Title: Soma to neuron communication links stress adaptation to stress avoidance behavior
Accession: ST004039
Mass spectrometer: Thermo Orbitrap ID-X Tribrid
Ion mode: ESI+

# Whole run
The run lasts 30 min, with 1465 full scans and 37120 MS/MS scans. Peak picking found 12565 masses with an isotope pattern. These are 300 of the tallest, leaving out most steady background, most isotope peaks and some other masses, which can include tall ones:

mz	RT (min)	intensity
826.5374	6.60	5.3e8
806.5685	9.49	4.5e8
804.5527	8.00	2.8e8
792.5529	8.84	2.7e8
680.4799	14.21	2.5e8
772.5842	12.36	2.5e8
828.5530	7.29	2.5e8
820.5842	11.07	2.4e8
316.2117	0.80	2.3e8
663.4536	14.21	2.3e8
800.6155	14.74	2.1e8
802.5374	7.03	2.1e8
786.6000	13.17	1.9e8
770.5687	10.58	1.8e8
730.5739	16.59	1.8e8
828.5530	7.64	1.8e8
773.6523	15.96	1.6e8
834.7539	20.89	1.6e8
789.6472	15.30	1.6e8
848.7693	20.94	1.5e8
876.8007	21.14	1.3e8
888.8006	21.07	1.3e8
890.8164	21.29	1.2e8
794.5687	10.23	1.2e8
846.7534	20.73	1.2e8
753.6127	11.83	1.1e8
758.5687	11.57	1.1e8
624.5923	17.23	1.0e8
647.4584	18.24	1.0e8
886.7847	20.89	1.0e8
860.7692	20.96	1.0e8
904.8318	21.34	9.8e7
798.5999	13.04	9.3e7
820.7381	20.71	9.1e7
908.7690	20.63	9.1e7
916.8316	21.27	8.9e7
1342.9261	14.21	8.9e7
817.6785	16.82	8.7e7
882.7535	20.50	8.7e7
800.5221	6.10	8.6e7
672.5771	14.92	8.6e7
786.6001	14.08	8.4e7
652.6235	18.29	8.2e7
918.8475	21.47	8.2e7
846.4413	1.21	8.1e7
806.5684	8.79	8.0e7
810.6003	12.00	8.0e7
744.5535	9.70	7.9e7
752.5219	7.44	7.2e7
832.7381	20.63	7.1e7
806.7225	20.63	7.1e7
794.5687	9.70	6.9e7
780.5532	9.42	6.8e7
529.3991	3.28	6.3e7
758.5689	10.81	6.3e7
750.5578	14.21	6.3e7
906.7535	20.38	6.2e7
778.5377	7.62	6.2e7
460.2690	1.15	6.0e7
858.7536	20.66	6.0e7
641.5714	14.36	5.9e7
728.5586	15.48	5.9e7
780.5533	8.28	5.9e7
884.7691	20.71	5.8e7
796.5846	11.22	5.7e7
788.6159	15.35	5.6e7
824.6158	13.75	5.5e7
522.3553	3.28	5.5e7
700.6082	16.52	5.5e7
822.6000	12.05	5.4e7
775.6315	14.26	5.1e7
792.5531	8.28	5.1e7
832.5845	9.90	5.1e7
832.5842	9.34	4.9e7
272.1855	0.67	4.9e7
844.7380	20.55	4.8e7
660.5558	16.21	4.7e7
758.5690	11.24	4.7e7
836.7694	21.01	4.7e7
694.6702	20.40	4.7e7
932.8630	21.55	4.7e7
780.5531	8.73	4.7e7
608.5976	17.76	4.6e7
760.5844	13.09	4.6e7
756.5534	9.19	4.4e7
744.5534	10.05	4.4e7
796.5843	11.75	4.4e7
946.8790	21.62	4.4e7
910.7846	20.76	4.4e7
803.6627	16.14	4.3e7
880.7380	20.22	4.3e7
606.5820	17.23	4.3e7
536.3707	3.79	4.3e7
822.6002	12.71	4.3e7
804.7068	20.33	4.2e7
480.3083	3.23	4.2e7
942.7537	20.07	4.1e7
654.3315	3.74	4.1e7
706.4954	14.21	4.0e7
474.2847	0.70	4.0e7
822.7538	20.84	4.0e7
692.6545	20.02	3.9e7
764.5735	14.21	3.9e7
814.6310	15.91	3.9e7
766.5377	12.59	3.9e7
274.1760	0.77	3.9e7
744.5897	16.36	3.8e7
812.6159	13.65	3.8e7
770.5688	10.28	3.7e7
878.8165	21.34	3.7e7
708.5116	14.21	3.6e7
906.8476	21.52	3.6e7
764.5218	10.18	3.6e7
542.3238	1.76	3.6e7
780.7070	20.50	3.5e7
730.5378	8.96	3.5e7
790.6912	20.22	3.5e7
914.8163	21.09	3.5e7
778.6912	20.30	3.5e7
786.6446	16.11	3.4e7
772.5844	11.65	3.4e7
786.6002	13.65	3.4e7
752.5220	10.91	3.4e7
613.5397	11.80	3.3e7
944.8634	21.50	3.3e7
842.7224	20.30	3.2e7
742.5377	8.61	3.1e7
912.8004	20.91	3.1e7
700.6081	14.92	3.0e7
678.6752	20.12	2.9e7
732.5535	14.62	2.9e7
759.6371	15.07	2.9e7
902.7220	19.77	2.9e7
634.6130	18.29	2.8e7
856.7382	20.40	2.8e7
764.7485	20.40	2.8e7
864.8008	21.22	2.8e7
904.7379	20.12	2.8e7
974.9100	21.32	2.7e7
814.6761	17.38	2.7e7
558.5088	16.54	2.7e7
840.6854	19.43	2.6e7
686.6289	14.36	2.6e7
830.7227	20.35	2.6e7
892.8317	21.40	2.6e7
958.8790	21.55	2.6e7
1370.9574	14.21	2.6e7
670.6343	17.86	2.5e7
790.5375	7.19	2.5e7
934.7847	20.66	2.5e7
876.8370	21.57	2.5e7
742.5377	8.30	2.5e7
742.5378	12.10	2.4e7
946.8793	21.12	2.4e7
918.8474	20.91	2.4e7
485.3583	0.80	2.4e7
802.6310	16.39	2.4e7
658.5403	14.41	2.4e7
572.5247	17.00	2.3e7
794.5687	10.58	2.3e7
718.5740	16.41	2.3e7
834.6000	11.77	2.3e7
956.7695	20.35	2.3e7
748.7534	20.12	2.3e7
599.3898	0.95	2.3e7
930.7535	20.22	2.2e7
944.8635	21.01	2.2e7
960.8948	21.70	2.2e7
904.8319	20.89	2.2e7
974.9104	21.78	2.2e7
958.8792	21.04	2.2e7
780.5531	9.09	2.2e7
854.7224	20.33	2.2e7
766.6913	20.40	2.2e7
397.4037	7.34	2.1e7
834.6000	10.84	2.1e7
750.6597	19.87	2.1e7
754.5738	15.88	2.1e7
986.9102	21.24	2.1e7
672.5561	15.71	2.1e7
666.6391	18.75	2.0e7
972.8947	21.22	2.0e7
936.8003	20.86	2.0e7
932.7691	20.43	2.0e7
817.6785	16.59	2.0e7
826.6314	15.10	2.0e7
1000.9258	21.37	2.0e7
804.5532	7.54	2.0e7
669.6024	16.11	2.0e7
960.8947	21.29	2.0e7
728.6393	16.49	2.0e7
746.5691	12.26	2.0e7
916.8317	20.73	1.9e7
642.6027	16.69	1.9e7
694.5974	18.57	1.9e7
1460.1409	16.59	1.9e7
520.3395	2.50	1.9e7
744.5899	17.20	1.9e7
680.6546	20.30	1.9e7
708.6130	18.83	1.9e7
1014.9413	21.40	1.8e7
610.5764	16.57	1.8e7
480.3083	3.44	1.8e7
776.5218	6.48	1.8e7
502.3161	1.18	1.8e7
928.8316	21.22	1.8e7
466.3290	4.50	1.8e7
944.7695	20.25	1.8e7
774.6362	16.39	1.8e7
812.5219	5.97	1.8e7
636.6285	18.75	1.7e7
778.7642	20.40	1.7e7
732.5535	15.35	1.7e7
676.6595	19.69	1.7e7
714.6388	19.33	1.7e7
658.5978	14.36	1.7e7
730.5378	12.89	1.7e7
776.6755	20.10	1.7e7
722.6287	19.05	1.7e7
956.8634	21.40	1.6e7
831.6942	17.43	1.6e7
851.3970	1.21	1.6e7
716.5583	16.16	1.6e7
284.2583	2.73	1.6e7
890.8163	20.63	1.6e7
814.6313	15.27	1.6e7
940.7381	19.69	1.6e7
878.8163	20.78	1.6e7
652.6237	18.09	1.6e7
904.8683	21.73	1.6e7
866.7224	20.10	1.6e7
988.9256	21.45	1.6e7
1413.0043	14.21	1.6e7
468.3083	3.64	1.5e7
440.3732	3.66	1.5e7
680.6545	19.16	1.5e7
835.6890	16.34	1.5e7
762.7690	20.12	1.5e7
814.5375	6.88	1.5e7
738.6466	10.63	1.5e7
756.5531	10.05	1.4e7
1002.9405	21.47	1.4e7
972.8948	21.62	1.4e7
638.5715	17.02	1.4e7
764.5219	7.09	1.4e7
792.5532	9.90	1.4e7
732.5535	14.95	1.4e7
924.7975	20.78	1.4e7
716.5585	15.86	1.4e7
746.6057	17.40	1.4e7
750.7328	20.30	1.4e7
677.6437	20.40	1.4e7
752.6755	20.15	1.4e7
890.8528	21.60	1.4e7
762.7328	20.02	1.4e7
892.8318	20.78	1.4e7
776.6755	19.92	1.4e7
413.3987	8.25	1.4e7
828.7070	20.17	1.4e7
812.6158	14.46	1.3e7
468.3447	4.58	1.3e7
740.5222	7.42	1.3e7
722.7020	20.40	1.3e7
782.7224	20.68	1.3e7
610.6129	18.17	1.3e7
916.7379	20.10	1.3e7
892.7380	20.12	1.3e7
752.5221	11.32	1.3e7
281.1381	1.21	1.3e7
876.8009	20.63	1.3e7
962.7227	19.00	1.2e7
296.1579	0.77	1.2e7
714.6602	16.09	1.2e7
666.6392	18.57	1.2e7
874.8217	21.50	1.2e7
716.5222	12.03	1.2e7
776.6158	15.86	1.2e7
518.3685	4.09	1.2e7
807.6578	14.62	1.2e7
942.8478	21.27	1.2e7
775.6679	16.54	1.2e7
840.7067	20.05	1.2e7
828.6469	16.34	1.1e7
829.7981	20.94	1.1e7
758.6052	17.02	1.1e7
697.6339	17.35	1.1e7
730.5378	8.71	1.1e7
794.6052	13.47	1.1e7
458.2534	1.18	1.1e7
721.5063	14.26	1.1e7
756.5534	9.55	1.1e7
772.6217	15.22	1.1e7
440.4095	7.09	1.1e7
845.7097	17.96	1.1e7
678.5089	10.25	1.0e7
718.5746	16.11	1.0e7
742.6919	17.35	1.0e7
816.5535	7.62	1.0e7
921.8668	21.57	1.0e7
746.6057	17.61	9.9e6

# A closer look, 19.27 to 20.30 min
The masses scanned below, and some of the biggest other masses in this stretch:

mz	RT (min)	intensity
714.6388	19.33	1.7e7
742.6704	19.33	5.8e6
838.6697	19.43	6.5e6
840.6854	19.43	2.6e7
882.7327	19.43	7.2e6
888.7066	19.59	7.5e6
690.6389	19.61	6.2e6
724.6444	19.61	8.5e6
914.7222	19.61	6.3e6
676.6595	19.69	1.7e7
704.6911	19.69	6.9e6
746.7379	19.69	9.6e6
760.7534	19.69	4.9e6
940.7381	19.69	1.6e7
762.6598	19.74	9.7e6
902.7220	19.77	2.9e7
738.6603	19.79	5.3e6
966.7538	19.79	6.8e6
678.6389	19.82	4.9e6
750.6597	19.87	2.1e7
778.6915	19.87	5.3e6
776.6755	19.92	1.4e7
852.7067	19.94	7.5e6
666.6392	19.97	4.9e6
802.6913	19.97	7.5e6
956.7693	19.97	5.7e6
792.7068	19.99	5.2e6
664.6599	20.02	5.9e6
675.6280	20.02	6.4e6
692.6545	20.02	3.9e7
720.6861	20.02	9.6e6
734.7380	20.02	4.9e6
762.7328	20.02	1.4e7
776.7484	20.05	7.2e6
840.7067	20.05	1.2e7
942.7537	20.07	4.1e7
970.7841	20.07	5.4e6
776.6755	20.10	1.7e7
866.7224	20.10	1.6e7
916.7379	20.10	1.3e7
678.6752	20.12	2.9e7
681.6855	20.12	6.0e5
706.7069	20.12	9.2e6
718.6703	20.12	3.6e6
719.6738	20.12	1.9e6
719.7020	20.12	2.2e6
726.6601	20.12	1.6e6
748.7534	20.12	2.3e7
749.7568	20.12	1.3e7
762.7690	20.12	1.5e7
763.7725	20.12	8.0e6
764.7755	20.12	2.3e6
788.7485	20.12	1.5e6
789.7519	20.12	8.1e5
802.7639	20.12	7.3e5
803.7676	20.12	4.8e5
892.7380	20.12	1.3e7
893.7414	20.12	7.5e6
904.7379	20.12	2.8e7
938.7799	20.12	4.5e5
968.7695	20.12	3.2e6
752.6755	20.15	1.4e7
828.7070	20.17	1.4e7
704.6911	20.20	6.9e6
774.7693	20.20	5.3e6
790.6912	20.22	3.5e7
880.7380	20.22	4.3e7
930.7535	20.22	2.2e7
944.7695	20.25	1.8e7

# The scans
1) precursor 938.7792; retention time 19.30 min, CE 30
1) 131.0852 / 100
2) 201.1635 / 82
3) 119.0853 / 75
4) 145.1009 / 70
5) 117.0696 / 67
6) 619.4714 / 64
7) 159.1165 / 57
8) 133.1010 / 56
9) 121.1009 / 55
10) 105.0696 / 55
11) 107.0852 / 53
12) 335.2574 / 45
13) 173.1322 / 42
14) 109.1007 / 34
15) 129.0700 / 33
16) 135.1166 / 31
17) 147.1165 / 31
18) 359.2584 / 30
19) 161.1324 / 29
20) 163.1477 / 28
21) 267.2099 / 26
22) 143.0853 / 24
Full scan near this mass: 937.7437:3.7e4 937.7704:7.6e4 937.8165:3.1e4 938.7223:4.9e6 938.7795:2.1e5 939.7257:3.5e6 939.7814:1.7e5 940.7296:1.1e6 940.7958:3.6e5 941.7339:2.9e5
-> Ion formula probably C57H105NNaO7+. Another ion of the same compound would help confirm this. (p = 0.72) The spectrum may be mixed.

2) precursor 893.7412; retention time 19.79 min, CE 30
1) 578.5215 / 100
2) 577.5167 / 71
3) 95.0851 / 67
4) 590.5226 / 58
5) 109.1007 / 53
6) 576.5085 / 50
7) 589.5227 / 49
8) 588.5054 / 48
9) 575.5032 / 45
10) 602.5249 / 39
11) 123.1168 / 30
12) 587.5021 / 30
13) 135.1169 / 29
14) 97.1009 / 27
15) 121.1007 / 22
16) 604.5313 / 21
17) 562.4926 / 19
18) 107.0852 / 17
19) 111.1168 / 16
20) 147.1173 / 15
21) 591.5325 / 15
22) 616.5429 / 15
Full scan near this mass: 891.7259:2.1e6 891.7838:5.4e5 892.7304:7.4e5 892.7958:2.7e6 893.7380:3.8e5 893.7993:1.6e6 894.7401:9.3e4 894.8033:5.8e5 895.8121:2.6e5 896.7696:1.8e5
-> Ion formula probably C57H98NO6+. What was isolated is the M+1 isotope of that ion. (p = 0.70) The spectrum may be mixed.

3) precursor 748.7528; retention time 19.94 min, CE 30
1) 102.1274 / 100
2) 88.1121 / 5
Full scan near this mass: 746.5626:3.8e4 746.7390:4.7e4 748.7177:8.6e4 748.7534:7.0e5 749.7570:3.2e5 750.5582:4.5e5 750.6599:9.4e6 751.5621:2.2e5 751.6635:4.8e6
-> Ion formula probably C49H98NO3+. This scan alone may not settle the call. (p = 0.71)

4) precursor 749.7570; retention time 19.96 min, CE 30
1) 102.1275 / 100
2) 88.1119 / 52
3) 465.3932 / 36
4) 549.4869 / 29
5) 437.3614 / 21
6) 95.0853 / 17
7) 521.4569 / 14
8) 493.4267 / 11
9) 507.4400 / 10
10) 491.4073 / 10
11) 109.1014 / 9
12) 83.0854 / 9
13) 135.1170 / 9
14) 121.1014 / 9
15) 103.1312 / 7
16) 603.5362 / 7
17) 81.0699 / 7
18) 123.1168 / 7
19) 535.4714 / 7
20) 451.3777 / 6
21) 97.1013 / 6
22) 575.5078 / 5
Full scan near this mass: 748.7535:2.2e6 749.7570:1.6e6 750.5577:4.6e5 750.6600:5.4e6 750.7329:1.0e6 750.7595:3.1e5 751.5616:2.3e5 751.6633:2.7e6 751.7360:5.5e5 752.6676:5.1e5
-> Ion formula probably C49H98NO3+. What was isolated is the M+1 isotope of that ion. (p = 0.71)

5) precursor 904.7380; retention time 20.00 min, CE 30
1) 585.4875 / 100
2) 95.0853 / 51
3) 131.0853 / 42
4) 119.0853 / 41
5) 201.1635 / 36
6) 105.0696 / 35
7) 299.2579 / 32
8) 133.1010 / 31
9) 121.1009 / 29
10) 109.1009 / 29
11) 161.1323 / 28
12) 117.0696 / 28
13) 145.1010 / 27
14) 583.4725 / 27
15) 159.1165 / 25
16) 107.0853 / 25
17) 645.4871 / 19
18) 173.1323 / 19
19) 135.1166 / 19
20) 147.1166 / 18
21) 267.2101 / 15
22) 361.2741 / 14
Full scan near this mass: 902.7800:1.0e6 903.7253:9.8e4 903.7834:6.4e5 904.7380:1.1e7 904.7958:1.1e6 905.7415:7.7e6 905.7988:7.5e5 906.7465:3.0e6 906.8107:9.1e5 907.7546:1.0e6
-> Peaks explained: 585.4875 C38H65O4+, 201.1635 C15H21+, 131.0853 C10H11+, 119.0853 C9H11+, 105.0696 C8H9+, 95.0853 C7H11+. [M+NH4]+ of TG 55:9, C58H94O6 (rule-based lipid annotation). Only the total of carbons and double bonds is known.

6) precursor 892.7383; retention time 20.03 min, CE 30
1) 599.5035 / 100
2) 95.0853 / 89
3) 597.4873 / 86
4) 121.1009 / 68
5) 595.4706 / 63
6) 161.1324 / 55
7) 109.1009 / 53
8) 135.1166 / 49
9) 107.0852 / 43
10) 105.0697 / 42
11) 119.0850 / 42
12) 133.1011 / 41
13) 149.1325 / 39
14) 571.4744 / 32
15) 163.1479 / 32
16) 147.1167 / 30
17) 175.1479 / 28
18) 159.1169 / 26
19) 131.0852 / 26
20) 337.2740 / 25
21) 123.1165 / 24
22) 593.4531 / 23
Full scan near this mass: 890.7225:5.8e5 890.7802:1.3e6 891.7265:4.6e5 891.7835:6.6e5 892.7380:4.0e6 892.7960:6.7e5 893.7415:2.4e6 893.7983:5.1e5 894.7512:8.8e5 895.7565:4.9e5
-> Fragments: 599.5035 C39H67O4+, 597.4873 C39H65O4+, 95.0853 C7H11+. Composition C57H98NO6+; not identified further. (p = 0.99) Class: Glycerolipids.

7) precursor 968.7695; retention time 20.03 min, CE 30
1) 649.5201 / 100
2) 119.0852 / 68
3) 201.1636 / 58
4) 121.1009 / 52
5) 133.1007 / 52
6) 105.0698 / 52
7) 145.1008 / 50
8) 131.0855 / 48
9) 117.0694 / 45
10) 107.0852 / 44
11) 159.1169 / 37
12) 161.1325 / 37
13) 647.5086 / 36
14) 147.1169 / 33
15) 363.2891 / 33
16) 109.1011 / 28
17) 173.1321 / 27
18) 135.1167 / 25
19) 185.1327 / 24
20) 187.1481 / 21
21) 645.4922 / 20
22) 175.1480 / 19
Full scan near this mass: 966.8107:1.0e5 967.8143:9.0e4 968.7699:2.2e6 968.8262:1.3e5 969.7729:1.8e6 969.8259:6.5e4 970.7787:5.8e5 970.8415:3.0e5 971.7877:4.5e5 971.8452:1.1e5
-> Composition C63H102NO6+; not identified further. (p = 1.00) Class: Glycerolipids.

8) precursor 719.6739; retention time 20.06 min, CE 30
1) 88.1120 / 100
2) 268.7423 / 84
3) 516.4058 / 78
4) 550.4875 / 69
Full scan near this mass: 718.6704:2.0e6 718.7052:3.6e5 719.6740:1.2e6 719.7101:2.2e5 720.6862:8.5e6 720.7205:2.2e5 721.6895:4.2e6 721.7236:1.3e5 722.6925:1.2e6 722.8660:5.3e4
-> Composition C46H88NO4+; not identified further. What was isolated is the M+1 isotope of that ion.

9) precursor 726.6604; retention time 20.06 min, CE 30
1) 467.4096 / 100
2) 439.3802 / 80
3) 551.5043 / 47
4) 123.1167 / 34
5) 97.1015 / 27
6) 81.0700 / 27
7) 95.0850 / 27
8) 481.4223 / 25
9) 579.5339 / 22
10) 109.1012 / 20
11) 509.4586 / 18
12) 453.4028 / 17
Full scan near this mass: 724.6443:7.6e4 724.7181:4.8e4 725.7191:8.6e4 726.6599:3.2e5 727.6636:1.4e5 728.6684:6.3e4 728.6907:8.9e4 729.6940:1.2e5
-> Ion formula probably C44H88NO6+.

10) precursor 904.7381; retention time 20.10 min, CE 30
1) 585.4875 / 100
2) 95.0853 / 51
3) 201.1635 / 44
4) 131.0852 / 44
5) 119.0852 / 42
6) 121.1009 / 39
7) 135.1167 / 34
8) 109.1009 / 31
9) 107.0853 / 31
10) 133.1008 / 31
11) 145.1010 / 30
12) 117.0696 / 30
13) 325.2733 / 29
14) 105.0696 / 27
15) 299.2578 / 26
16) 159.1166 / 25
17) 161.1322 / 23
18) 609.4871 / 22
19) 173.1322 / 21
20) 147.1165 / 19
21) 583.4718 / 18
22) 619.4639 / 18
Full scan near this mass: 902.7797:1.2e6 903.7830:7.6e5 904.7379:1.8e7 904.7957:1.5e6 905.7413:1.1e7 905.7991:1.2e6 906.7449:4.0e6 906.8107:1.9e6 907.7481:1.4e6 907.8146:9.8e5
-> Assigned product ions: 585.4875 C38H65O4+, 95.0853 C7H11+. Ion formula probably C58H98NO6+.

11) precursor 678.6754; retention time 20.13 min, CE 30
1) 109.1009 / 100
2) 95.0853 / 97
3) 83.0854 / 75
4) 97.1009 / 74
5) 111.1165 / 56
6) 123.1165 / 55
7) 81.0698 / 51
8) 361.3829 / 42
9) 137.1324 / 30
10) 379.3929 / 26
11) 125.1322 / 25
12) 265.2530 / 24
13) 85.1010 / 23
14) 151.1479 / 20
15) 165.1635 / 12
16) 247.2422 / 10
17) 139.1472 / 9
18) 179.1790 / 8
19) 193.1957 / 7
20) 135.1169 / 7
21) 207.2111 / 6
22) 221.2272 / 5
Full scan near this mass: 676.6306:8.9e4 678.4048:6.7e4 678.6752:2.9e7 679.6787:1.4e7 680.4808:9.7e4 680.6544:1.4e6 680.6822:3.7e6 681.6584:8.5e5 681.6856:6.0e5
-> Likely formula C44H84O3 ([M+NH4]+, ion C44H88NO3+). (p = 0.96)

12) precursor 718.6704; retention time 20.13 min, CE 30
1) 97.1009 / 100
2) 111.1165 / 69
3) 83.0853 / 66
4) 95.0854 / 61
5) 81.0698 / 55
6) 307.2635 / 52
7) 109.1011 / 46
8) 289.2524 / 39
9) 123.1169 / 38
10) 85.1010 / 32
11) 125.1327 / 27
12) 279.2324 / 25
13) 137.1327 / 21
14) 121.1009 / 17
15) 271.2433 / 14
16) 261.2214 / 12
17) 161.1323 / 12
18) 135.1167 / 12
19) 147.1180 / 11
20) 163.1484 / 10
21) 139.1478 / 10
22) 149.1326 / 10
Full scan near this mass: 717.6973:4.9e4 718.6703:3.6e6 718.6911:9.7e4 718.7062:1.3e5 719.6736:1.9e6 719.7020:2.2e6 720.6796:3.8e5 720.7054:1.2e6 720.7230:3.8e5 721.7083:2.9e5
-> Ion formula probably C46H88NO4+.

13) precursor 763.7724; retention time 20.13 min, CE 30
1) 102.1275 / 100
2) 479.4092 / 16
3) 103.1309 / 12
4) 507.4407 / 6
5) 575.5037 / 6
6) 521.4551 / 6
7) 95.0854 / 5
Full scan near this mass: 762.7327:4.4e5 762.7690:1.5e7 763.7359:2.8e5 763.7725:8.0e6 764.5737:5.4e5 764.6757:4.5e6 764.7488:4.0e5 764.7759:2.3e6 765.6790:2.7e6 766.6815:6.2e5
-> Low-mass fragments fit 102.1275 C6H16N+, 95.0854 C7H11+.

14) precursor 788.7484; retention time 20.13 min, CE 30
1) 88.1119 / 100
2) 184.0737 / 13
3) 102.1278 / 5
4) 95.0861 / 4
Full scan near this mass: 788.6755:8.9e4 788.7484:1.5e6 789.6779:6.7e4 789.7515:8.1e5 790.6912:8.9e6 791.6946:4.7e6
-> Low-mass fragments fit 102.1278 C6H16N+, 88.1119 C5H14N+.

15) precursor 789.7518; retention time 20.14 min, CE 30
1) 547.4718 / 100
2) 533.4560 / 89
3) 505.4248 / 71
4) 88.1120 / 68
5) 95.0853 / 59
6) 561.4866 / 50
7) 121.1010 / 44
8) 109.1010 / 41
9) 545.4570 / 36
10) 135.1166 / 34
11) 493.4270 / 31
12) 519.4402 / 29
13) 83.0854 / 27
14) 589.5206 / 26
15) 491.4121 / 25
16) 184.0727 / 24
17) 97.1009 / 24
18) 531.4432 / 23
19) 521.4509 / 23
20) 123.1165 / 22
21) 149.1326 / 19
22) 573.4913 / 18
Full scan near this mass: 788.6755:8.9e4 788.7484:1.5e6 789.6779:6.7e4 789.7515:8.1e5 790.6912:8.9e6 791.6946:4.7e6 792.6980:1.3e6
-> Low-mass fragments fit 135.1166 C10H15+, 121.1010 C9H13+, 109.1010 C8H13+, 95.0853 C7H11+, 88.1120 C5H14N+.

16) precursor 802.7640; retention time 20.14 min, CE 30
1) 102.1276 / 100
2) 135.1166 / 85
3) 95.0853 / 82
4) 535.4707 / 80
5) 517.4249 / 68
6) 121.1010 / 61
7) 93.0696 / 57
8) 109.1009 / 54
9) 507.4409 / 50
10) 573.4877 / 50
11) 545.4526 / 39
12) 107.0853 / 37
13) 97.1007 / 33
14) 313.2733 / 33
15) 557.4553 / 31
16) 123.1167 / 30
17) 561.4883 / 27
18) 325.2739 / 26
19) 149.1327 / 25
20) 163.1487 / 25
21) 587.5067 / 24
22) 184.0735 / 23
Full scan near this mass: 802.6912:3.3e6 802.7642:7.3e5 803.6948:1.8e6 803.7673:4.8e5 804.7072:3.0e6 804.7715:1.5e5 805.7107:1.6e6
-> Low-mass fragments fit 135.1166 C10H15+, 121.1010 C9H13+, 102.1276 C6H16N+, 95.0853 C7H11+, 93.0696 C7H9+. The spectrum may be mixed.

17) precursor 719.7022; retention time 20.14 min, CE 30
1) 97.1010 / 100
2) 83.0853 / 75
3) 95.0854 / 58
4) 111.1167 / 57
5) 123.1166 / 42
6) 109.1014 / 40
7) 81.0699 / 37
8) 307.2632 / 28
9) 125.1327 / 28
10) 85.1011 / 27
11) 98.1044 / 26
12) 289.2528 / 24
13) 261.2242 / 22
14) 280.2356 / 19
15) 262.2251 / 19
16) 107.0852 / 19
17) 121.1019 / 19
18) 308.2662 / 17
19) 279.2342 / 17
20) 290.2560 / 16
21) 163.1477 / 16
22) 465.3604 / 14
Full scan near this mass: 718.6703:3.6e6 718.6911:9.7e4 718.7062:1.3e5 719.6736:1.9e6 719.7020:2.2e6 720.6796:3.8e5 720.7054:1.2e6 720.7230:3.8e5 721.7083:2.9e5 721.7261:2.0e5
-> Ion formula probably C46H91N2O3+. Another ion of the same compound would help confirm this. (p = 0.51)

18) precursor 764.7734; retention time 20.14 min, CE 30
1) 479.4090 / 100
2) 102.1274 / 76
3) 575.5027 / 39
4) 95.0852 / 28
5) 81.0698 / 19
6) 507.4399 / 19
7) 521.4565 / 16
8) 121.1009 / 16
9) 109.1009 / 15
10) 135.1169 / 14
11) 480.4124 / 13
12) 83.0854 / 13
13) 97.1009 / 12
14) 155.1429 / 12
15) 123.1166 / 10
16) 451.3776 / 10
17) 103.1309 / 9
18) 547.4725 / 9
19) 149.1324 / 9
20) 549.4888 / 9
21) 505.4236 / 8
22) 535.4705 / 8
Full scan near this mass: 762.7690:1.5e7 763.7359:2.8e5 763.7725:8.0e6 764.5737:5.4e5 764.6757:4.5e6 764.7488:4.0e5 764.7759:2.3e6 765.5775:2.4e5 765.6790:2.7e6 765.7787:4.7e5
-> Low-mass fragments fit 121.1009 C9H13+, 109.1009 C8H13+, 102.1274 C6H16N+, 95.0852 C7H11+, 81.0698 C6H9+. The spectrum may be mixed.

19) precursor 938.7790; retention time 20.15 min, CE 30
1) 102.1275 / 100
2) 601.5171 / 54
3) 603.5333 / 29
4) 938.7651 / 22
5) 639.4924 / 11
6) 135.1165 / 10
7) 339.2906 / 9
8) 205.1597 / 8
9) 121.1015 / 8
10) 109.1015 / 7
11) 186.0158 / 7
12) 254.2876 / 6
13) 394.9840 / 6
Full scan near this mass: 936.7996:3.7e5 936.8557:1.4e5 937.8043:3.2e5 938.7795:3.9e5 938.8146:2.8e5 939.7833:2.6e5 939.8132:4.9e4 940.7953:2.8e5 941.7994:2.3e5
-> Ion formula probably C57H105NNaO7+. Another ion of the same compound would help confirm this. (p = 0.69)

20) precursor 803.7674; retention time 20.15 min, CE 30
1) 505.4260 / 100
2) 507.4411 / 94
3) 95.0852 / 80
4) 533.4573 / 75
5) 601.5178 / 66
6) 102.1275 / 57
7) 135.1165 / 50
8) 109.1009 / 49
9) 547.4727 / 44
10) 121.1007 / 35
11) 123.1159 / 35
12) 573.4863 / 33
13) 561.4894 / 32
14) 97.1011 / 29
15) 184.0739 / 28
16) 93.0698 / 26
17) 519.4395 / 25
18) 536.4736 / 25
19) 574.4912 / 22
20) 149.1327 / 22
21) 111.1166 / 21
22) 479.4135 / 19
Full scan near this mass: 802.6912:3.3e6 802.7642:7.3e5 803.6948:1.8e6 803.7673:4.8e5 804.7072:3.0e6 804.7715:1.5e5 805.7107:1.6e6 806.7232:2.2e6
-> Low-mass fragments fit 135.1165 C10H15+, 121.1007 C9H13+, 109.1009 C8H13+, 102.1275 C6H16N+, 95.0852 C7H11+. The spectrum may be mixed.

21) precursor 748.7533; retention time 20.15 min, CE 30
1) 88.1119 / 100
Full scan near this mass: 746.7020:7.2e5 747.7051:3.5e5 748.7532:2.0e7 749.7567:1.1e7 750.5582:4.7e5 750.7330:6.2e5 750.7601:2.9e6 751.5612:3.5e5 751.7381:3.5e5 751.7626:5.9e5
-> Ion formula probably C49H98NO3+. This scan alone may not settle the call. (p = 0.71)

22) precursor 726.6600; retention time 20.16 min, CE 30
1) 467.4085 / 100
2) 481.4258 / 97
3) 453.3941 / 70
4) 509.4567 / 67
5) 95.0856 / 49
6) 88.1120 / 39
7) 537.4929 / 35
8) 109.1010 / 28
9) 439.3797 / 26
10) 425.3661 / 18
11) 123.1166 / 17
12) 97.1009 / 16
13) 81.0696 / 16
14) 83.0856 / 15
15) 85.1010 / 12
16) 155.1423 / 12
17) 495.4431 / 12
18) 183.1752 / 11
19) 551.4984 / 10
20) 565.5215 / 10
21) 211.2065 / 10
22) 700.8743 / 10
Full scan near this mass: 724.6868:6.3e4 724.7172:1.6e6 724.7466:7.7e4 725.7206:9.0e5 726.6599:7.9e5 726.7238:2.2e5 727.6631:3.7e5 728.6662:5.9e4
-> Assigned product ions: 509.4567 C32H61O4+, 467.4085 C29H55O4+, 453.3941 C28H53O4+, 95.0856 C7H11+. Composition C44H88NO6+; not identified further. (p = 1.00) Class: Glycerolipids.

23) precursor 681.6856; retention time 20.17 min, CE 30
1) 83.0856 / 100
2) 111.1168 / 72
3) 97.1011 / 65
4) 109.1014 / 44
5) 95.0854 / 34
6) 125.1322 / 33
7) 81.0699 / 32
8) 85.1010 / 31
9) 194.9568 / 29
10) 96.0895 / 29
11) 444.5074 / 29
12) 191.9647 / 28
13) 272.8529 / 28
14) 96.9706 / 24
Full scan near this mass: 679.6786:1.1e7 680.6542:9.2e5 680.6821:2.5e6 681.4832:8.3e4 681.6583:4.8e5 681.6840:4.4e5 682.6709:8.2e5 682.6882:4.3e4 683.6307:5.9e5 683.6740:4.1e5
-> Ion formula probably C43H89N2O3+. Another ion of the same compound would help confirm this. (p = 0.68) The spectrum may be mixed.

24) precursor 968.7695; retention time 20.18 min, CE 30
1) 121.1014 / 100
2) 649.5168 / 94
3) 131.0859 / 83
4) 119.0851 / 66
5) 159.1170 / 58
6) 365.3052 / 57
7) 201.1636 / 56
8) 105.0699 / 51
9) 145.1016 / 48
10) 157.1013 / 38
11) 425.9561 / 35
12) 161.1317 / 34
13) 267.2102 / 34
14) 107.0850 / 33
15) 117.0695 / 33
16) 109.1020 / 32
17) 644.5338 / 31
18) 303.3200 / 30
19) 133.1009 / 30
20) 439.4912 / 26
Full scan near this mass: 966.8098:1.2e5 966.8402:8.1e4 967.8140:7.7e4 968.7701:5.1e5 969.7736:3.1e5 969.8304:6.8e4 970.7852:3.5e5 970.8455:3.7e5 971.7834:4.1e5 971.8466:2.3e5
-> Likely formula C63H98O6 ([M+NH4]+, ion C63H102NO6+). (p = 0.94) Class: Glycerolipids.

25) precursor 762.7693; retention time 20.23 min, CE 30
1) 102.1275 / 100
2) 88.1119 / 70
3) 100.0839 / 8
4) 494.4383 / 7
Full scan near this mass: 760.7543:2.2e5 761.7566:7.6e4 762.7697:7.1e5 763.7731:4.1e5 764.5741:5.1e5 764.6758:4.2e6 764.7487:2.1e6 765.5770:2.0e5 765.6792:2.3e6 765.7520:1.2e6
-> Ion formula probably C50H100NO3+. This scan alone may not settle the call. (p = 0.83)

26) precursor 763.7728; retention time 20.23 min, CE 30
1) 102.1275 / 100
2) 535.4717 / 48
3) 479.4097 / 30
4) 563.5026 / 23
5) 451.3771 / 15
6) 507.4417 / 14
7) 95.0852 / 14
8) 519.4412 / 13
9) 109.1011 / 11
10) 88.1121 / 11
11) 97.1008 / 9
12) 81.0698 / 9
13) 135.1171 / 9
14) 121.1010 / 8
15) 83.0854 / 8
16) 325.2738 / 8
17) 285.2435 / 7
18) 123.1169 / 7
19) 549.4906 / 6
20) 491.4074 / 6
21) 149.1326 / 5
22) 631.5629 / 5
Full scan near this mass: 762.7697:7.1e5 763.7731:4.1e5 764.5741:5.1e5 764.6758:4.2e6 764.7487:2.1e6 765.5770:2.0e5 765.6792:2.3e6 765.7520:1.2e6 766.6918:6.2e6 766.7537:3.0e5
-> Ion formula probably C50H100NO3+. What was isolated is the M+1 isotope of that ion.

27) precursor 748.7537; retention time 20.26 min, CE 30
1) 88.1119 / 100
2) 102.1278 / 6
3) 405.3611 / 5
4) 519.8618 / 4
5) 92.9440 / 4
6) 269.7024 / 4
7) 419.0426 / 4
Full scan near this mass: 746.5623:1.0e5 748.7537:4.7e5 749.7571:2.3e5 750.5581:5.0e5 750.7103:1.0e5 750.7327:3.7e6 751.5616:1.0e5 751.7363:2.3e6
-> Ion formula probably C49H98NO3+. This scan alone may not settle the call. (p = 0.71)

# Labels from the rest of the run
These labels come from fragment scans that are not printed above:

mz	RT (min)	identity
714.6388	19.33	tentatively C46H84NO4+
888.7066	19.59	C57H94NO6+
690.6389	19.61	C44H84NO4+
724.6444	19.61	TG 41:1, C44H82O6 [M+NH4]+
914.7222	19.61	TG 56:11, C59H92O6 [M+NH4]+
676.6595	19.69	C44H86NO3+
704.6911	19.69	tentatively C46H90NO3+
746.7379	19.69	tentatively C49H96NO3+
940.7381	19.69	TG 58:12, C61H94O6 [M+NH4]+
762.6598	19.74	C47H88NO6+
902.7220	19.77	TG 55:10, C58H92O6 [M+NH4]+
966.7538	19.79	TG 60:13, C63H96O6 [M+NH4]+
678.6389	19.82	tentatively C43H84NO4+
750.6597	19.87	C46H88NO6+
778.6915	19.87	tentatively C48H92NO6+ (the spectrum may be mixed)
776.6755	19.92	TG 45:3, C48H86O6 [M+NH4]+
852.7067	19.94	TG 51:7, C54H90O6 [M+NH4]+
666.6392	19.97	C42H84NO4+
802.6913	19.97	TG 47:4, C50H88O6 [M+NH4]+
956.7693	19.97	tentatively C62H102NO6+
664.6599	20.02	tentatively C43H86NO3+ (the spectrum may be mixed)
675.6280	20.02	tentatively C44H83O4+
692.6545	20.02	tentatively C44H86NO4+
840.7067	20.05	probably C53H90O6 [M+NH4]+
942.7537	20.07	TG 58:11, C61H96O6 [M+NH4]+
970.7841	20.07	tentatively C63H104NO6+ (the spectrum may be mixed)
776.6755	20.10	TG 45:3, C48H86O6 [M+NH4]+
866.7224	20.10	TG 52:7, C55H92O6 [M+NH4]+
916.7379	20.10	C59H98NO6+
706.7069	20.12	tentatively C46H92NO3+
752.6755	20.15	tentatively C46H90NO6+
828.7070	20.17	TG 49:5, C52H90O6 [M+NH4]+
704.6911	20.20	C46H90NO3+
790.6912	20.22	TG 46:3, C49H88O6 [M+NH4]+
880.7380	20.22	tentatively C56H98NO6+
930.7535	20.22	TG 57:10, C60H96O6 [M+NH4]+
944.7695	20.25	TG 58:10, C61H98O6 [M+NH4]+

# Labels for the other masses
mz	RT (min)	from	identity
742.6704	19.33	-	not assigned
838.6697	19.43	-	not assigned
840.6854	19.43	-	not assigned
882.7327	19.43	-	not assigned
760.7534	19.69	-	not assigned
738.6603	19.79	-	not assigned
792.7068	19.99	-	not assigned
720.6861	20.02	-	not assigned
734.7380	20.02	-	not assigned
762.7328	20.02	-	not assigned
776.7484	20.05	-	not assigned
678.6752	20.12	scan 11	probably C44H84O3 [M+NH4]+
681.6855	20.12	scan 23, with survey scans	probably an isotope peak of 678.6752, and not the ion that its scan alone suggests
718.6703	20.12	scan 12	tentatively C46H88NO4+
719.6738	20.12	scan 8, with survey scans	probably an isotope peak of 718.6703
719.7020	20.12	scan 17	tentatively C46H91N2O3+
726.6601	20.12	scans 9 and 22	tentatively C44H88NO6+
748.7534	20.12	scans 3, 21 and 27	tentatively C49H98NO3+
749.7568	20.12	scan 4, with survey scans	probably an isotope peak of 748.7534
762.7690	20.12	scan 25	tentatively C50H100NO3+
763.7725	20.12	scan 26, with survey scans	probably an isotope peak of 762.7690
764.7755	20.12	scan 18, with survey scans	probably an isotope peak of 762.7690
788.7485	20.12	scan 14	not assigned
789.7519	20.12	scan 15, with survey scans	probably an isotope peak of 788.7485
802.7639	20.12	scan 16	not assigned
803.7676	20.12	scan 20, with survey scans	probably an isotope peak of 802.7639
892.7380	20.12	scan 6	C57H98NO6+
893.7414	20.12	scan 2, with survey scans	probably an isotope peak of 892.7380
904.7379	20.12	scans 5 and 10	TG 55:9, C58H94O6 [M+NH4]+
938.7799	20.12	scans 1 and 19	tentatively C57H105NNaO7+ (the spectrum may be mixed)
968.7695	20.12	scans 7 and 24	probably C63H98O6 [M+NH4]+
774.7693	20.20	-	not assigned